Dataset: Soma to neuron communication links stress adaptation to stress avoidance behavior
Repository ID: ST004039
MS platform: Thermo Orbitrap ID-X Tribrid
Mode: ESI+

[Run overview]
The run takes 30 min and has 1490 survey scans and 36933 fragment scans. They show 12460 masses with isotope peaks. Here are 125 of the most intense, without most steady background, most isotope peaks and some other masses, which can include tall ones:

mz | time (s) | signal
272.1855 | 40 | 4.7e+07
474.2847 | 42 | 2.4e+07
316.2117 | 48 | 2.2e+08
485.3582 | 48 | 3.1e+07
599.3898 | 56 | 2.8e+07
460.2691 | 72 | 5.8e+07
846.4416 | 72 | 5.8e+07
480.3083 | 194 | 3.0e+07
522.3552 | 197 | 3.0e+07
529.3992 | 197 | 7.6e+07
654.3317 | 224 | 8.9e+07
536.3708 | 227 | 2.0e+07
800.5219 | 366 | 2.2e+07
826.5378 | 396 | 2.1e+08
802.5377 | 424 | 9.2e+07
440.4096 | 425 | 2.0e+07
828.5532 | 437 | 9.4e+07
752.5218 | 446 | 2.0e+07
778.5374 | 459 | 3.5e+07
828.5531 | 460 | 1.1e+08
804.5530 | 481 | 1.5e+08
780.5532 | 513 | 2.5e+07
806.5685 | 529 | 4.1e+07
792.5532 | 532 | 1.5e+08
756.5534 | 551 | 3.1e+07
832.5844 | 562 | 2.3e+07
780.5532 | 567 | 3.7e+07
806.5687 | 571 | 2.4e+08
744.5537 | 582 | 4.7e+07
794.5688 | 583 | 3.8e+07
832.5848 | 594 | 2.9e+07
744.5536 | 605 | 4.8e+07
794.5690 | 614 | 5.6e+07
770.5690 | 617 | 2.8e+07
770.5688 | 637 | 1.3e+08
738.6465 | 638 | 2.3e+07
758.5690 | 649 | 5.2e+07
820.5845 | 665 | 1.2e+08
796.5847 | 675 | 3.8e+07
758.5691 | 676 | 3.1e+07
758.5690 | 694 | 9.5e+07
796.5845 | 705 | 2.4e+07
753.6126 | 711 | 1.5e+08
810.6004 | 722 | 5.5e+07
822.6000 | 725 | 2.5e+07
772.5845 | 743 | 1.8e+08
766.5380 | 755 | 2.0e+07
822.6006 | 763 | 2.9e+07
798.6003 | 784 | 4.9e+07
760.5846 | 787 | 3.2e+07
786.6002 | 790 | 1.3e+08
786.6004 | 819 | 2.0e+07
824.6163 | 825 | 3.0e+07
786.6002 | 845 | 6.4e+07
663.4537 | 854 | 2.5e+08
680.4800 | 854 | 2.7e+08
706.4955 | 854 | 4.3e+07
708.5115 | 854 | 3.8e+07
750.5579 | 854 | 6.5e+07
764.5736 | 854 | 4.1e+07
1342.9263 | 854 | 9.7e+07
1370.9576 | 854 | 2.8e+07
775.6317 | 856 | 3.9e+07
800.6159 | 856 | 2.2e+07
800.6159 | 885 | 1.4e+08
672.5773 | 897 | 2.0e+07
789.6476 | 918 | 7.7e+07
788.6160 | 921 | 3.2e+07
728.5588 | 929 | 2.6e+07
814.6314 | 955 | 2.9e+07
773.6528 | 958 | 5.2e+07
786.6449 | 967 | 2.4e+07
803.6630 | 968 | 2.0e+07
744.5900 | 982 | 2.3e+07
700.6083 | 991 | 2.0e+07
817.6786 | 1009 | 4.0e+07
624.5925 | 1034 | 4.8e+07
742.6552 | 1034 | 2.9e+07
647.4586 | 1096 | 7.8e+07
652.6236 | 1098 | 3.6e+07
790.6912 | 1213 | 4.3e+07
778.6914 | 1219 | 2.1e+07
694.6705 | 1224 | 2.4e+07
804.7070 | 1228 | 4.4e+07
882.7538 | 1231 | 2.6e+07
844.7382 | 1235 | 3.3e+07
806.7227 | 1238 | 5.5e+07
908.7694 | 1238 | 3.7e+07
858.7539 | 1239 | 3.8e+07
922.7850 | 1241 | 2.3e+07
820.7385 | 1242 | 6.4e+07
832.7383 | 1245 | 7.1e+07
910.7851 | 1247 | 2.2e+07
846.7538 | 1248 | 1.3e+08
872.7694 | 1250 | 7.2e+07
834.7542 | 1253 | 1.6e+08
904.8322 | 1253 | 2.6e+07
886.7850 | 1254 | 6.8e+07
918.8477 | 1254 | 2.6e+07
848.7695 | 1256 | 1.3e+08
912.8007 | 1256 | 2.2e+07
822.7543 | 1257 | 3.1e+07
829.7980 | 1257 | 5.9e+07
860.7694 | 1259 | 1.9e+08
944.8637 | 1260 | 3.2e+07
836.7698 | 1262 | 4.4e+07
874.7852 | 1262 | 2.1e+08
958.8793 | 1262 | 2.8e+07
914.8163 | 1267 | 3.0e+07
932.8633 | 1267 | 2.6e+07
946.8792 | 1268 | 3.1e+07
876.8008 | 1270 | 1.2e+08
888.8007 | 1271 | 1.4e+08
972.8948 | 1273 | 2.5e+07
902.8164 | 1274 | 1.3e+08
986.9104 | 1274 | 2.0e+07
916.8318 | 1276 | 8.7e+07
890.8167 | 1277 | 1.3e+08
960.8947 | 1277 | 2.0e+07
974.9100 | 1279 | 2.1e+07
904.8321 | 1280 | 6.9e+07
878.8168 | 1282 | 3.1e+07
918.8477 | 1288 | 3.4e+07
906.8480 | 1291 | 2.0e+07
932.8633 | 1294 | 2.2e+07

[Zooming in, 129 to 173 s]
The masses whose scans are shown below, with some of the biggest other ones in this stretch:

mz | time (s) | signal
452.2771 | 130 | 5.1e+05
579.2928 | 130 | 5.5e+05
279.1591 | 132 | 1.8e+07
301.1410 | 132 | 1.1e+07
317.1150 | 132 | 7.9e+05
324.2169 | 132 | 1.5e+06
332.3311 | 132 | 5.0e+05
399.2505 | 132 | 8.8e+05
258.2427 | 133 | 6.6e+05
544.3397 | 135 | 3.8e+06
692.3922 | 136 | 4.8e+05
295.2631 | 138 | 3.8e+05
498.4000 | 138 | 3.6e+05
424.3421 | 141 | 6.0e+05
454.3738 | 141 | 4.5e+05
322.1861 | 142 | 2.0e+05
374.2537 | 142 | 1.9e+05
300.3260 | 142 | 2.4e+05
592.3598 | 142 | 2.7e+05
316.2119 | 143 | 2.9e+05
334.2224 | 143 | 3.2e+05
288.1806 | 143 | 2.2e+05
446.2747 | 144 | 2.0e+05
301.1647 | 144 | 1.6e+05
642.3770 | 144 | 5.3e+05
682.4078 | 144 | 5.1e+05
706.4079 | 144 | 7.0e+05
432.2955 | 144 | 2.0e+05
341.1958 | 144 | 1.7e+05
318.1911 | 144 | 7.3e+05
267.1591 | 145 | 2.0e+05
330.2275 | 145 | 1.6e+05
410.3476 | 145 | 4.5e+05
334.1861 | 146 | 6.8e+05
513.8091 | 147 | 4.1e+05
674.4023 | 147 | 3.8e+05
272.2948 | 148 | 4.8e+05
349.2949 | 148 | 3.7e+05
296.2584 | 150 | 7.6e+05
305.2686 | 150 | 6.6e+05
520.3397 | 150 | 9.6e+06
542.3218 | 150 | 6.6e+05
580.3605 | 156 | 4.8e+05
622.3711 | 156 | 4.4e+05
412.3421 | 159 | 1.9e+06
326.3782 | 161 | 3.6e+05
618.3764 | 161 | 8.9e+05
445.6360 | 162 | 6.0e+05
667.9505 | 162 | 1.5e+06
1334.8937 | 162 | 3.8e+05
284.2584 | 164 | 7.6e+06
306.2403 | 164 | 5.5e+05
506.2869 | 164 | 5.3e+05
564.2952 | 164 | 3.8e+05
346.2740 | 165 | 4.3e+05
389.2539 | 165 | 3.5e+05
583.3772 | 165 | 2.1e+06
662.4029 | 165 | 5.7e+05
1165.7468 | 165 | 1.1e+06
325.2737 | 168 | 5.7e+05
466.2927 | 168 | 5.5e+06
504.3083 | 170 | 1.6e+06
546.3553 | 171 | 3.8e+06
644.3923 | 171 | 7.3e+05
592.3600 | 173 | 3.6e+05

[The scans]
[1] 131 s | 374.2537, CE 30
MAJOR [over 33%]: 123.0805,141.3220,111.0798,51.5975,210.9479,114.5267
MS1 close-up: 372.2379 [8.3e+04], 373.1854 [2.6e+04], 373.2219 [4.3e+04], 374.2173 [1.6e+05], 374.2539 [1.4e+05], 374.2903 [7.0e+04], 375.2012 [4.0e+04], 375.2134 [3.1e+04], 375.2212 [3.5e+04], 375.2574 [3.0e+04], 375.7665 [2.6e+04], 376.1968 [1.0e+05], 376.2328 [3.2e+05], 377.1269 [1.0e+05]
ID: Composition C19H36NO6+; not identified further. Much of the strong signal is not assigned to this ion. The spectrum may be mixed.

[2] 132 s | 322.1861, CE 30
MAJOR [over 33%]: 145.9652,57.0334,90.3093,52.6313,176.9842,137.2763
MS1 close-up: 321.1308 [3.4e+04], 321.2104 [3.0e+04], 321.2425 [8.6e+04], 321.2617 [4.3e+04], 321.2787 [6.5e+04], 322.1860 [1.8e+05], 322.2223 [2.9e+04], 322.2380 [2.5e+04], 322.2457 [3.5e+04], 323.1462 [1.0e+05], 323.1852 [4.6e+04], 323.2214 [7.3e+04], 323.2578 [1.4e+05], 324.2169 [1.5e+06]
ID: Ion formula probably C14H28NO7+. This ion alone may not settle the call. Much of the strong signal is not assigned to this ion.

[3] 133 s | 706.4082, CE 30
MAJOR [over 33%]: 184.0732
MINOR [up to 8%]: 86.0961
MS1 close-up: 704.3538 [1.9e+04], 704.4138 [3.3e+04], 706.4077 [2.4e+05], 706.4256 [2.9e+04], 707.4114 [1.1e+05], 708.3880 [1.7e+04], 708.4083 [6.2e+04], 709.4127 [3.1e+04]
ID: Formula candidates: C39H61ClNO8+ 0.17.

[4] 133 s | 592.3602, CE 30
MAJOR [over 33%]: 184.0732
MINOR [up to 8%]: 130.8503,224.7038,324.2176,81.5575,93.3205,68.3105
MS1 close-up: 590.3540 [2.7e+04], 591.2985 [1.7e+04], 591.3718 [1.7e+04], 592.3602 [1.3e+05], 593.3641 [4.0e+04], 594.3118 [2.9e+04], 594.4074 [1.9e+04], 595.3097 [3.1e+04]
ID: Probably PS 23:0, C29H56NO10P, as [M+H-H2O]+. Estimated probability 0.72.
Fragment ions: 184.0732 = C5H15NO4P+

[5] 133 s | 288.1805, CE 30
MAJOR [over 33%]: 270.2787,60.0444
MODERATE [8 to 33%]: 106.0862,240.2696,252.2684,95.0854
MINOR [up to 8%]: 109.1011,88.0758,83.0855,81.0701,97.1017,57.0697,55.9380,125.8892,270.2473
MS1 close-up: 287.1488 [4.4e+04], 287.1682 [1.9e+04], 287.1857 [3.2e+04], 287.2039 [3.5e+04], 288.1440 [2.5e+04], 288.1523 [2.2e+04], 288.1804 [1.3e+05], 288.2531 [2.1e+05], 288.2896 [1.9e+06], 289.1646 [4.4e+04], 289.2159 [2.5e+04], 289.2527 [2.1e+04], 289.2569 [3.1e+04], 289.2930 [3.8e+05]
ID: Ion formula probably C14H26NO5+. A better scan would help confirm this. Much of the strong signal is not assigned to this ion. The spectrum may be mixed.

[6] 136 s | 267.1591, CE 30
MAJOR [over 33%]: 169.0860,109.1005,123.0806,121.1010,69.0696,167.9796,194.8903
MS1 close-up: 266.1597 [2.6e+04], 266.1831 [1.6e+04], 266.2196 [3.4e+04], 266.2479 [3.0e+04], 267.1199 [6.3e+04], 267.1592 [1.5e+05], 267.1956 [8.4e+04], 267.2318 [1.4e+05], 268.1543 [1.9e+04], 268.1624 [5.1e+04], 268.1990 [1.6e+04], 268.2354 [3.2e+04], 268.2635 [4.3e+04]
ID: Composition C15H23O4+; not identified further. Estimated probability 0.96.
Fragment ions: 169.0860 = C9H13O3+ loss of C6H10O | 123.0806 = C8H11O+ | 121.1010 = C9H13+ | 109.1005 = C8H13+ | 69.0696 = C5H9+

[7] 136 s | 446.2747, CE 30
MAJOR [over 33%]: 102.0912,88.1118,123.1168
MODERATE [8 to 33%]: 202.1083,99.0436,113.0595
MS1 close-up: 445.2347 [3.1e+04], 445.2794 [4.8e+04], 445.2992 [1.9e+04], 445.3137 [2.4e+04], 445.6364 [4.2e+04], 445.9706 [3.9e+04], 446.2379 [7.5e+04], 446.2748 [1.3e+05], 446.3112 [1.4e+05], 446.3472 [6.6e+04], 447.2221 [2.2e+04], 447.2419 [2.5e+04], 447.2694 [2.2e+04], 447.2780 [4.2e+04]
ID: Ion formula probably C22H40NO8+. The call may need more than this one scan. Estimated probability 0.70. The spectrum may be mixed.
Fragment ions: 123.1168 = C9H15+ | 113.0595 = C6H9O2+ | 99.0436 = C5H7O2+

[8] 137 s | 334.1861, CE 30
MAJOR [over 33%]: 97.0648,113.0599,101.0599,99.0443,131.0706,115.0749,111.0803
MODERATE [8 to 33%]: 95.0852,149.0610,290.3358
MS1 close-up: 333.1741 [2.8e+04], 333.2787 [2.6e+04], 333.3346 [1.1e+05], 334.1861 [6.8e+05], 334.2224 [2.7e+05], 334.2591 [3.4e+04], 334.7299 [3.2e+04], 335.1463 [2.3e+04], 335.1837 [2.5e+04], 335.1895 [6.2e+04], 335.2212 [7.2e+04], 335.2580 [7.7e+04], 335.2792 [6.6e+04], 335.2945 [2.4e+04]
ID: Likely formula C15H24O7 ([M+NH4]+, ion C15H28NO7+). Estimated probability 0.79.
Fragment ions: 131.0706 = C6H11O3+ | 115.0749 = C6H11O2+ | 113.0599 = C6H9O2+ | 111.0803 = C7H11O+ | 101.0599 = C5H9O2+ | 99.0443 = C5H7O2+ | 97.0648 = C6H9O+ | 95.0852 = C7H11+

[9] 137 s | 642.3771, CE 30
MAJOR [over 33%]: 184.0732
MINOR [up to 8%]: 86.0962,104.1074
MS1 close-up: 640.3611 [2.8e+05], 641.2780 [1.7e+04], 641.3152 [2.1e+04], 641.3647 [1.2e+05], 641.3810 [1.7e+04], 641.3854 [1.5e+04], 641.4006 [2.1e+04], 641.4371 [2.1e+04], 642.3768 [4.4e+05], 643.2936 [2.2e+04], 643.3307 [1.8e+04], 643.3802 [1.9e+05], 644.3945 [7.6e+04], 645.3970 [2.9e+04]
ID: Ion formula probably C33H57NO9P+.
Fragment ions: 184.0732 = C5H15NO4P+

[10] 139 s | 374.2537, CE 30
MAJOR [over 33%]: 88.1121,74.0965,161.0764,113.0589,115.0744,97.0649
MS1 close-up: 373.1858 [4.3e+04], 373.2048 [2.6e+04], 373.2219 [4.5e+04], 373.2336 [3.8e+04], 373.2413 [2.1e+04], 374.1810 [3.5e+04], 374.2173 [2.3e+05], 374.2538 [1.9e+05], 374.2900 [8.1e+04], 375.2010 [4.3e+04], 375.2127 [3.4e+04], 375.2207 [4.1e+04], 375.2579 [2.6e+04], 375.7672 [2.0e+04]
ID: Ion formula probably C19H36NO6+. Estimated probability 0.90. The spectrum may be mixed.
Fragment ions: 115.0744 = C6H11O2+ | 113.0589 = C6H9O2+ | 97.0649 = C6H9O+ | 88.1121 = C5H14N+ | 74.0965 = C4H12N+

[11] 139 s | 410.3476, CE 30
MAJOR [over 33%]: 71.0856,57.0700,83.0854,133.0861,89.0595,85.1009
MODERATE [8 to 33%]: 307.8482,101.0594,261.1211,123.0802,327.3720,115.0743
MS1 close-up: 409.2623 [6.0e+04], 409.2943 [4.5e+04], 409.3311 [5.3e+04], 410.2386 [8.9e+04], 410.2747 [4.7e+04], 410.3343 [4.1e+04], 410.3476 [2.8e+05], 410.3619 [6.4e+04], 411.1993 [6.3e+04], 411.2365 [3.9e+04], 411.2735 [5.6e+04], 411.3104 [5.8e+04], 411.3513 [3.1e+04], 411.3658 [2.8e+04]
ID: Likely formula C21H44O6 ([M+NH4]+, ion C21H48NO6+). Estimated probability 0.93. Likely class: Organooxygen compounds.
Structure candidates for C21H44O6 [M+NH4]+, most likely first: 9% CCCCCCCCCCOCC(C)OCCOCCOCCOCCO (in silico) | 5% CCCCCCCCCCOCCCOCCOCCOCCOCCO (in silico) | 86% other
Fragment ions: 123.0802 = C8H11O+ | 115.0743 = C6H11O2+ | 101.0594 = C5H9O2+ | 85.1009 = C6H13+ | 83.0854 = C6H11+ | 71.0856 = C5H11+ | 57.0700 = C4H9+

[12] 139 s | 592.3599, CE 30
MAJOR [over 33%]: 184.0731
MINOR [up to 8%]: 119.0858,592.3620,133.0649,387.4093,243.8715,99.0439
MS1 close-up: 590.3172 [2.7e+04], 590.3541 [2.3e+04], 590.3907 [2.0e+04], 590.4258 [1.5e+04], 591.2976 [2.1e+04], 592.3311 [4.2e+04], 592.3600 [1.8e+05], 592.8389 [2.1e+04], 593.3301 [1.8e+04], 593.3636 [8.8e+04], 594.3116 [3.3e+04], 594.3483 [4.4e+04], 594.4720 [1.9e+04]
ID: A weak lead: PS 23:0, C29H56NO10P, [M+H-H2O]+. A better scan would help confirm this. Estimated probability 0.67.
Fragment ions: 592.3620 = C29H55NO9P+ precursor | 184.0731 = C5H15NO4P+ | 133.0649 = C9H9O+ | 119.0858 = C9H11+

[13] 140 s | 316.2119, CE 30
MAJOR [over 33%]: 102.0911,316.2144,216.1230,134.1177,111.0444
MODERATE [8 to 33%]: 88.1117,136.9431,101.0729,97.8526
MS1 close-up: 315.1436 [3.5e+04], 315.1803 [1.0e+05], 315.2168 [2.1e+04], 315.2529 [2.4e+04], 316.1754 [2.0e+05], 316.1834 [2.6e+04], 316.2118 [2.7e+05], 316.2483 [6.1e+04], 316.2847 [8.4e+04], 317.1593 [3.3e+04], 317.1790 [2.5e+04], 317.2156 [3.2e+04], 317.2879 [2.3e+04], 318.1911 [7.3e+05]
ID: Formula candidates: C16H30NO5+ 0.76. Under C16H30NO5+: peaks explained: 216.1230 C10H18NO4+, 134.1177 C6H16NO2+, 111.0444 C6H7O2+, 102.0911 C5H12NO+, 88.1117 C5H14N+. The spectrum may be mixed.

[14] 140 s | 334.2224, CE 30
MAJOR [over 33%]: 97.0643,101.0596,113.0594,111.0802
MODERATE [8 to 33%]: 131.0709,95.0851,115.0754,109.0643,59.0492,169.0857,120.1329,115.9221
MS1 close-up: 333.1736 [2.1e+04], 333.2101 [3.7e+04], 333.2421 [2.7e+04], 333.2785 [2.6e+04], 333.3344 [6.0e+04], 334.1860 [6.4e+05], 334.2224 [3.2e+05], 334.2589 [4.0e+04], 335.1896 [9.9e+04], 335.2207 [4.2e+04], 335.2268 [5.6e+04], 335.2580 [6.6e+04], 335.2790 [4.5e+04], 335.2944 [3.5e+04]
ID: Likely formula C16H28O6 ([M+NH4]+, ion C16H32NO6+). Estimated probability 0.75. The spectrum may be mixed.
Fragment ions: 169.0857 = C9H13O3+ | 131.0709 = C6H11O3+ | 115.0754 = C6H11O2+ | 113.0594 = C6H9O2+ | 111.0802 = C7H11O+ | 109.0643 = C7H9O+ | 101.0596 = C5H9O2+ | 97.0643 = C6H9O+ | 95.0851 = C7H11+ | 59.0492 = C3H7O+

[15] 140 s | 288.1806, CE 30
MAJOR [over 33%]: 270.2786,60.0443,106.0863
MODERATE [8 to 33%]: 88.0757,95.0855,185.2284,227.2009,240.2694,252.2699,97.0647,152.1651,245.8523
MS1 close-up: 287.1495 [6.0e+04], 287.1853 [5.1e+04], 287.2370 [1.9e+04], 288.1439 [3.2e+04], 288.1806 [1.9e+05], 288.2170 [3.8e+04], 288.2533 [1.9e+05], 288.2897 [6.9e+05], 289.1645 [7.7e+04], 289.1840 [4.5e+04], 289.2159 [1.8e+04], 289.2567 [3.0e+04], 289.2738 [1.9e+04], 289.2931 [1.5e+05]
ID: Ion formula probably C14H26NO5+. A better scan would help confirm this. Estimated probability 0.74. The spectrum may be mixed.
Fragment ions: 106.0863 = C4H12NO2+ | 97.0647 = C6H9O+ | 95.0855 = C7H11+ | 88.0757 = C4H10NO+ | 60.0443 = C2H6NO+

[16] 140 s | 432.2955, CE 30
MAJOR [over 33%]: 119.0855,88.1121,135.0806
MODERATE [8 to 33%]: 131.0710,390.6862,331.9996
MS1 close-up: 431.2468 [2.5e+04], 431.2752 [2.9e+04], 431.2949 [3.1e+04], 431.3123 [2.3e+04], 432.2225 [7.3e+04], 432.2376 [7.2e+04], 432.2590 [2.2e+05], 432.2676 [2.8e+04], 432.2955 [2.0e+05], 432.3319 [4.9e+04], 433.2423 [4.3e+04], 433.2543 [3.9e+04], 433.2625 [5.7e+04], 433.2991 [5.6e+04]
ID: Ion formula probably C22H42NO7+. A better scan would help confirm this. Estimated probability 0.71. The spectrum may be mixed.
Fragment ions: 135.0806 = C9H11O+ | 131.0710 = C6H11O3+ | 119.0855 = C9H11+ | 88.1121 = C5H14N+

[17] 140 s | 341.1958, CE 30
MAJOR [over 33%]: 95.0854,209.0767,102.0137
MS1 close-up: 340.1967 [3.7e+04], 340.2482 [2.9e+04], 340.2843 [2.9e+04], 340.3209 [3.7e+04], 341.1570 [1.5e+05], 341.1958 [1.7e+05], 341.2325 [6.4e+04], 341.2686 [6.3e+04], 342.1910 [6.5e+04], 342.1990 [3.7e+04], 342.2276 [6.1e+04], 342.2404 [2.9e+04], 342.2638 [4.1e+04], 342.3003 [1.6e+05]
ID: Ion formula probably C18H29O6+. A better scan would help confirm this. The spectrum may be mixed.

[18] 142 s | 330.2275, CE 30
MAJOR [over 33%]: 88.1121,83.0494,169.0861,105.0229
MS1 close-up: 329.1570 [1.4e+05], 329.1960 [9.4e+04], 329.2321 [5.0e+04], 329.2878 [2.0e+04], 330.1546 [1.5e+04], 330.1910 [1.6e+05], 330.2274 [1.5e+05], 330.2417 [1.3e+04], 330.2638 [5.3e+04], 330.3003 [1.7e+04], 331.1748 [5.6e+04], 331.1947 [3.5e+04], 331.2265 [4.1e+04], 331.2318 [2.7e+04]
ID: Composition C17H32NO5+; not identified further. Estimated probability 0.96.
Fragment ions: 169.0861 = C9H13O3+ | 88.1121 = C5H14N+ | 83.0494 = C5H7O+

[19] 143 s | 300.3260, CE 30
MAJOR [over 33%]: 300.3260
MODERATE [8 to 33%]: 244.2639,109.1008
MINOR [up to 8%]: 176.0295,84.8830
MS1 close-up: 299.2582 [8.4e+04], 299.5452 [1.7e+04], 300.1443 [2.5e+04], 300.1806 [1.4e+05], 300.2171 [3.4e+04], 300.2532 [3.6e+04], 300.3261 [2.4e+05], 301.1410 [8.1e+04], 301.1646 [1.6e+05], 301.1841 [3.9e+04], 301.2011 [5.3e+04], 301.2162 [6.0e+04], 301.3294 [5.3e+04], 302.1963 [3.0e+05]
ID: Composition C19H42NO+; not identified further. Estimated probability 0.90.
Fragment ions: 300.3260 = C19H42NO+ precursor | 244.2639 = C15H34NO+ loss of C4H8 | 109.1008 = C8H13+

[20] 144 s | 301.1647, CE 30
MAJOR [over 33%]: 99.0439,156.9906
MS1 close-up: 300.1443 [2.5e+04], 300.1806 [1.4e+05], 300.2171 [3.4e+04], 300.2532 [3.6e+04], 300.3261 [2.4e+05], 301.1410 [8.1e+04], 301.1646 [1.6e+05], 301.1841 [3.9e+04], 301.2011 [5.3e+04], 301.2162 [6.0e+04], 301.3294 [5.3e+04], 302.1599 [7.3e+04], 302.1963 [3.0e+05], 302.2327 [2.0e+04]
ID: Composition C15H25O6+; not identified further. This ion alone may not settle the call. Estimated probability 0.92.
Fragment ions: 99.0439 = C5H7O2+

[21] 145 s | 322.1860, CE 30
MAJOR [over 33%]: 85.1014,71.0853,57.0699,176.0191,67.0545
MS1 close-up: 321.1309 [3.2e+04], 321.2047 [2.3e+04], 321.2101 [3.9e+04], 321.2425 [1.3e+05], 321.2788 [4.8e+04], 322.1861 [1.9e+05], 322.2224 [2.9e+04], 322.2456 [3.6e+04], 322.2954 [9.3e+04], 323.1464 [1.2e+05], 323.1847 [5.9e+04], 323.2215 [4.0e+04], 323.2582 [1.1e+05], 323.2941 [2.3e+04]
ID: Ion formula probably C14H28NO7+. This ion alone may not settle the call. Estimated probability 0.86.
Fragment ions: 176.0191 = C5H6NO6+ | 85.1014 = C6H13+ | 71.0853 = C5H11+ | 67.0545 = C5H7+ | 57.0699 = C4H9+

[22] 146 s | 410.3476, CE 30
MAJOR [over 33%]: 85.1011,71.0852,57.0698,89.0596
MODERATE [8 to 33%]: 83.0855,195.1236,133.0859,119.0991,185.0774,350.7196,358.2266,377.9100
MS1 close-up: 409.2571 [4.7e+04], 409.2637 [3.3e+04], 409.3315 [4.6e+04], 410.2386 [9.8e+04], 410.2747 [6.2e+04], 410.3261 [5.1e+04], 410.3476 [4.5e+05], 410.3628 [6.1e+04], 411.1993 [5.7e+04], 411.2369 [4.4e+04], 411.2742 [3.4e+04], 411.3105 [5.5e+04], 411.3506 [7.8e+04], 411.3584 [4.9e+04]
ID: Likely formula C21H44O6 ([M+NH4]+, ion C21H48NO6+). Estimated probability 0.95.
Structure candidates for C21H44O6 [M+NH4]+, most likely first: 9% CCCCCCCCCCOCC(C)OCCOCCOCCOCCO (in silico) | 5% CCCCCCCCCCOCCCOCCOCCOCCOCCO (in silico) | 86% other
Fragment ions: 85.1011 = C6H13+ | 83.0855 = C6H11+ | 71.0852 = C5H11+ | 57.0698 = C4H9+

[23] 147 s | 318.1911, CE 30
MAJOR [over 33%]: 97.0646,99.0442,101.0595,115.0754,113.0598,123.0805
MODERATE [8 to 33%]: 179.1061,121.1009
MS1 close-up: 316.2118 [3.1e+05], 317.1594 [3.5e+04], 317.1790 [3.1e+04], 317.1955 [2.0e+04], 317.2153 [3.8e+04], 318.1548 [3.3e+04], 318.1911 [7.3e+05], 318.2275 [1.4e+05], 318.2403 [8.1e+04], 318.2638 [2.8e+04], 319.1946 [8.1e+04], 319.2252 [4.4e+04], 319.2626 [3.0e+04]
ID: Likely formula C15H24O6 ([M+NH4]+, ion C15H28NO6+). Estimated probability 0.86.
Fragment ions: 123.0805 = C8H11O+ | 121.1009 = C9H13+ | 115.0754 = C6H11O2+ | 113.0598 = C6H9O2+ | 101.0595 = C5H9O2+ | 99.0442 = C5H7O2+ | 97.0646 = C6H9O+

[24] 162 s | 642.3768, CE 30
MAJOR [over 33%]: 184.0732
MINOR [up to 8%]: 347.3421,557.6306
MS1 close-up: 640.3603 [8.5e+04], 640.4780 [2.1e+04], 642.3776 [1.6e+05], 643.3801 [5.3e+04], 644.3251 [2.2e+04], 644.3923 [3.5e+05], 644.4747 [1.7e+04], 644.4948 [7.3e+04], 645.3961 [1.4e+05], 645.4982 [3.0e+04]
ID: Ion formula probably C33H57NO9P+. A better scan would help confirm this. Estimated probability 0.71.
Fragment ions: 184.0732 = C5H15NO4P+

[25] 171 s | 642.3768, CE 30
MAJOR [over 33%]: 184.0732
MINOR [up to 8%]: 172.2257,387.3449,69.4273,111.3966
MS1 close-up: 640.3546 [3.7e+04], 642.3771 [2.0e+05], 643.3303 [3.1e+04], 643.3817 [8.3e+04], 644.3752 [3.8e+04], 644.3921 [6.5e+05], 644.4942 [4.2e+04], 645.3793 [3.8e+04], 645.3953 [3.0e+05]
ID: Ion formula probably C33H57NO9P+. A better scan would help confirm this. Estimated probability 0.71.
Fragment ions: 184.0732 = C5H15NO4P+

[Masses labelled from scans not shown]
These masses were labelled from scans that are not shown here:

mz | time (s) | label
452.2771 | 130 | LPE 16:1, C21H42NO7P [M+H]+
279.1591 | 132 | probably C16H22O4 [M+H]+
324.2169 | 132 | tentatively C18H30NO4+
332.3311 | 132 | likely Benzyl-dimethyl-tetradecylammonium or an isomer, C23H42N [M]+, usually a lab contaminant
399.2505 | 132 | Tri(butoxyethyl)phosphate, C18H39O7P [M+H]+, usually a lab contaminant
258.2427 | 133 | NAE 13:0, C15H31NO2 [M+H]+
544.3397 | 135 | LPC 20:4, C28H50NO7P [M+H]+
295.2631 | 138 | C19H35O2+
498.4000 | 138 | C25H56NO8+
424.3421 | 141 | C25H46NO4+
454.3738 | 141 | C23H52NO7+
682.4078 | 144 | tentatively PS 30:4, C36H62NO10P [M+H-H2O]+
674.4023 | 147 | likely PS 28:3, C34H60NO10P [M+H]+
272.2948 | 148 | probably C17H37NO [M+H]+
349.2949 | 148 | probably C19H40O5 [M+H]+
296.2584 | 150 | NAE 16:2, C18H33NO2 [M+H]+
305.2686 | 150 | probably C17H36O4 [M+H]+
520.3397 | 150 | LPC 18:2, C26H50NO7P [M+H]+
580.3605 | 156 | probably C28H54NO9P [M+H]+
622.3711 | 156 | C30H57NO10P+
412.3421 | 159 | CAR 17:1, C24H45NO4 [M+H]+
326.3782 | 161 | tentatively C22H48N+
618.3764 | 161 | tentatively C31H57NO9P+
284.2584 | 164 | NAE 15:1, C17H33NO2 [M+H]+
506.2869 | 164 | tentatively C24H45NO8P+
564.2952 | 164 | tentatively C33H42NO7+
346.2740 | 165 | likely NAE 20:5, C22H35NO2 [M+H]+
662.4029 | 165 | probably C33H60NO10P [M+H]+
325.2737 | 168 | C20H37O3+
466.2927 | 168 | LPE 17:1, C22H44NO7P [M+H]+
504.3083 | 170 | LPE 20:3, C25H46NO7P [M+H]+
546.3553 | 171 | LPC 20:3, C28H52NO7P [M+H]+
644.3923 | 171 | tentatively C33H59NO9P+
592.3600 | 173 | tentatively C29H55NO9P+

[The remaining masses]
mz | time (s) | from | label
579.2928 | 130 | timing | probably [2M+Na]+ of the molecule that gives 279.1591 (C16H22O4)
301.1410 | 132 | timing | probably [M+Na]+ of the molecule that gives 279.1591 (C16H22O4)
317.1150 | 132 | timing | probably [M+K]+ of the molecule that gives 279.1591 (C16H22O4)
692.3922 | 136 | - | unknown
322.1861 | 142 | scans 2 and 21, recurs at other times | tentatively C14H28NO7+ (the spectrum may be mixed) (perhaps background, or a peak's tail)
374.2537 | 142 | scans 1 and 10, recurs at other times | probably C19H36NO6+ (the spectrum may be mixed) (perhaps background, or a peak's tail)
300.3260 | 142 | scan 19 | C19H42NO+
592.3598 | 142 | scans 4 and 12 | likely PS 23:0, C29H56NO10P [M+H-H2O]+
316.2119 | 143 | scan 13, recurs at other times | unknown (perhaps background, or a peak's tail)
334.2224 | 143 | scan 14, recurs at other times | probably C16H28O6 [M+NH4]+ (the spectrum may be mixed) (perhaps background, or a peak's tail)
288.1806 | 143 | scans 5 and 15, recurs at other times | tentatively C14H26NO5+ (the spectrum may be mixed) (perhaps background, or a peak's tail)
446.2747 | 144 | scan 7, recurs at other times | tentatively C22H40NO8+ (the spectrum may be mixed) (perhaps background, or a peak's tail)
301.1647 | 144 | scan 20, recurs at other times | probably C15H25O6+ (perhaps background, or a peak's tail)
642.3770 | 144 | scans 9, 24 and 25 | tentatively C33H57NO9P+
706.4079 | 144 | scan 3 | unknown
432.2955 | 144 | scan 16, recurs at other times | tentatively C22H42NO7+ (the spectrum may be mixed) (perhaps background, or a peak's tail)
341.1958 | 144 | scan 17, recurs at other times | tentatively C18H29O6+ (the spectrum may be mixed) (perhaps background, or a peak's tail)
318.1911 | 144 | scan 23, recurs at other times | probably C15H24O6 [M+NH4]+ (perhaps background, or a peak's tail)
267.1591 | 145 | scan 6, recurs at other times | C15H23O4+ (perhaps background, or a peak's tail)
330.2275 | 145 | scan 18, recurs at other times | C17H32NO5+ (perhaps background, or a peak's tail)
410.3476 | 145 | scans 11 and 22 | probably C21H44O6 [M+NH4]+
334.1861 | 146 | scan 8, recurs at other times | probably C15H24O7 [M+NH4]+ (perhaps background, or a peak's tail)
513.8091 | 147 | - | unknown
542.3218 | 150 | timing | probably [M+Na]+ of the molecule that gives 520.3397 (LPC 18:2)
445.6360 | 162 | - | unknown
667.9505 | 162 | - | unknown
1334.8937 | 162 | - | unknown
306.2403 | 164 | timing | probably [M+Na]+ of the molecule that gives 284.2584 (NAE 15:1)
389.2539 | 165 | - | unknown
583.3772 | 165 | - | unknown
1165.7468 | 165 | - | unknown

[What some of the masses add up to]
- At 132 s, 4 masses probably come from one molecule, C16H22O4: 279.1591 [M+H]+, 301.1410 [M+Na]+, 317.1150 [M+K]+ and 579.2928 [2M+Na]+.
- At 150 s, 2 masses probably come from one molecule, LPC 18:2 (C26H50NO7P): 520.3397 [M+H]+ and 542.3218 [M+Na]+.
- At 164 s, 2 masses probably come from one molecule, NAE 15:1 (C17H33NO2): 284.2584 [M+H]+ and 306.2403 [M+Na]+.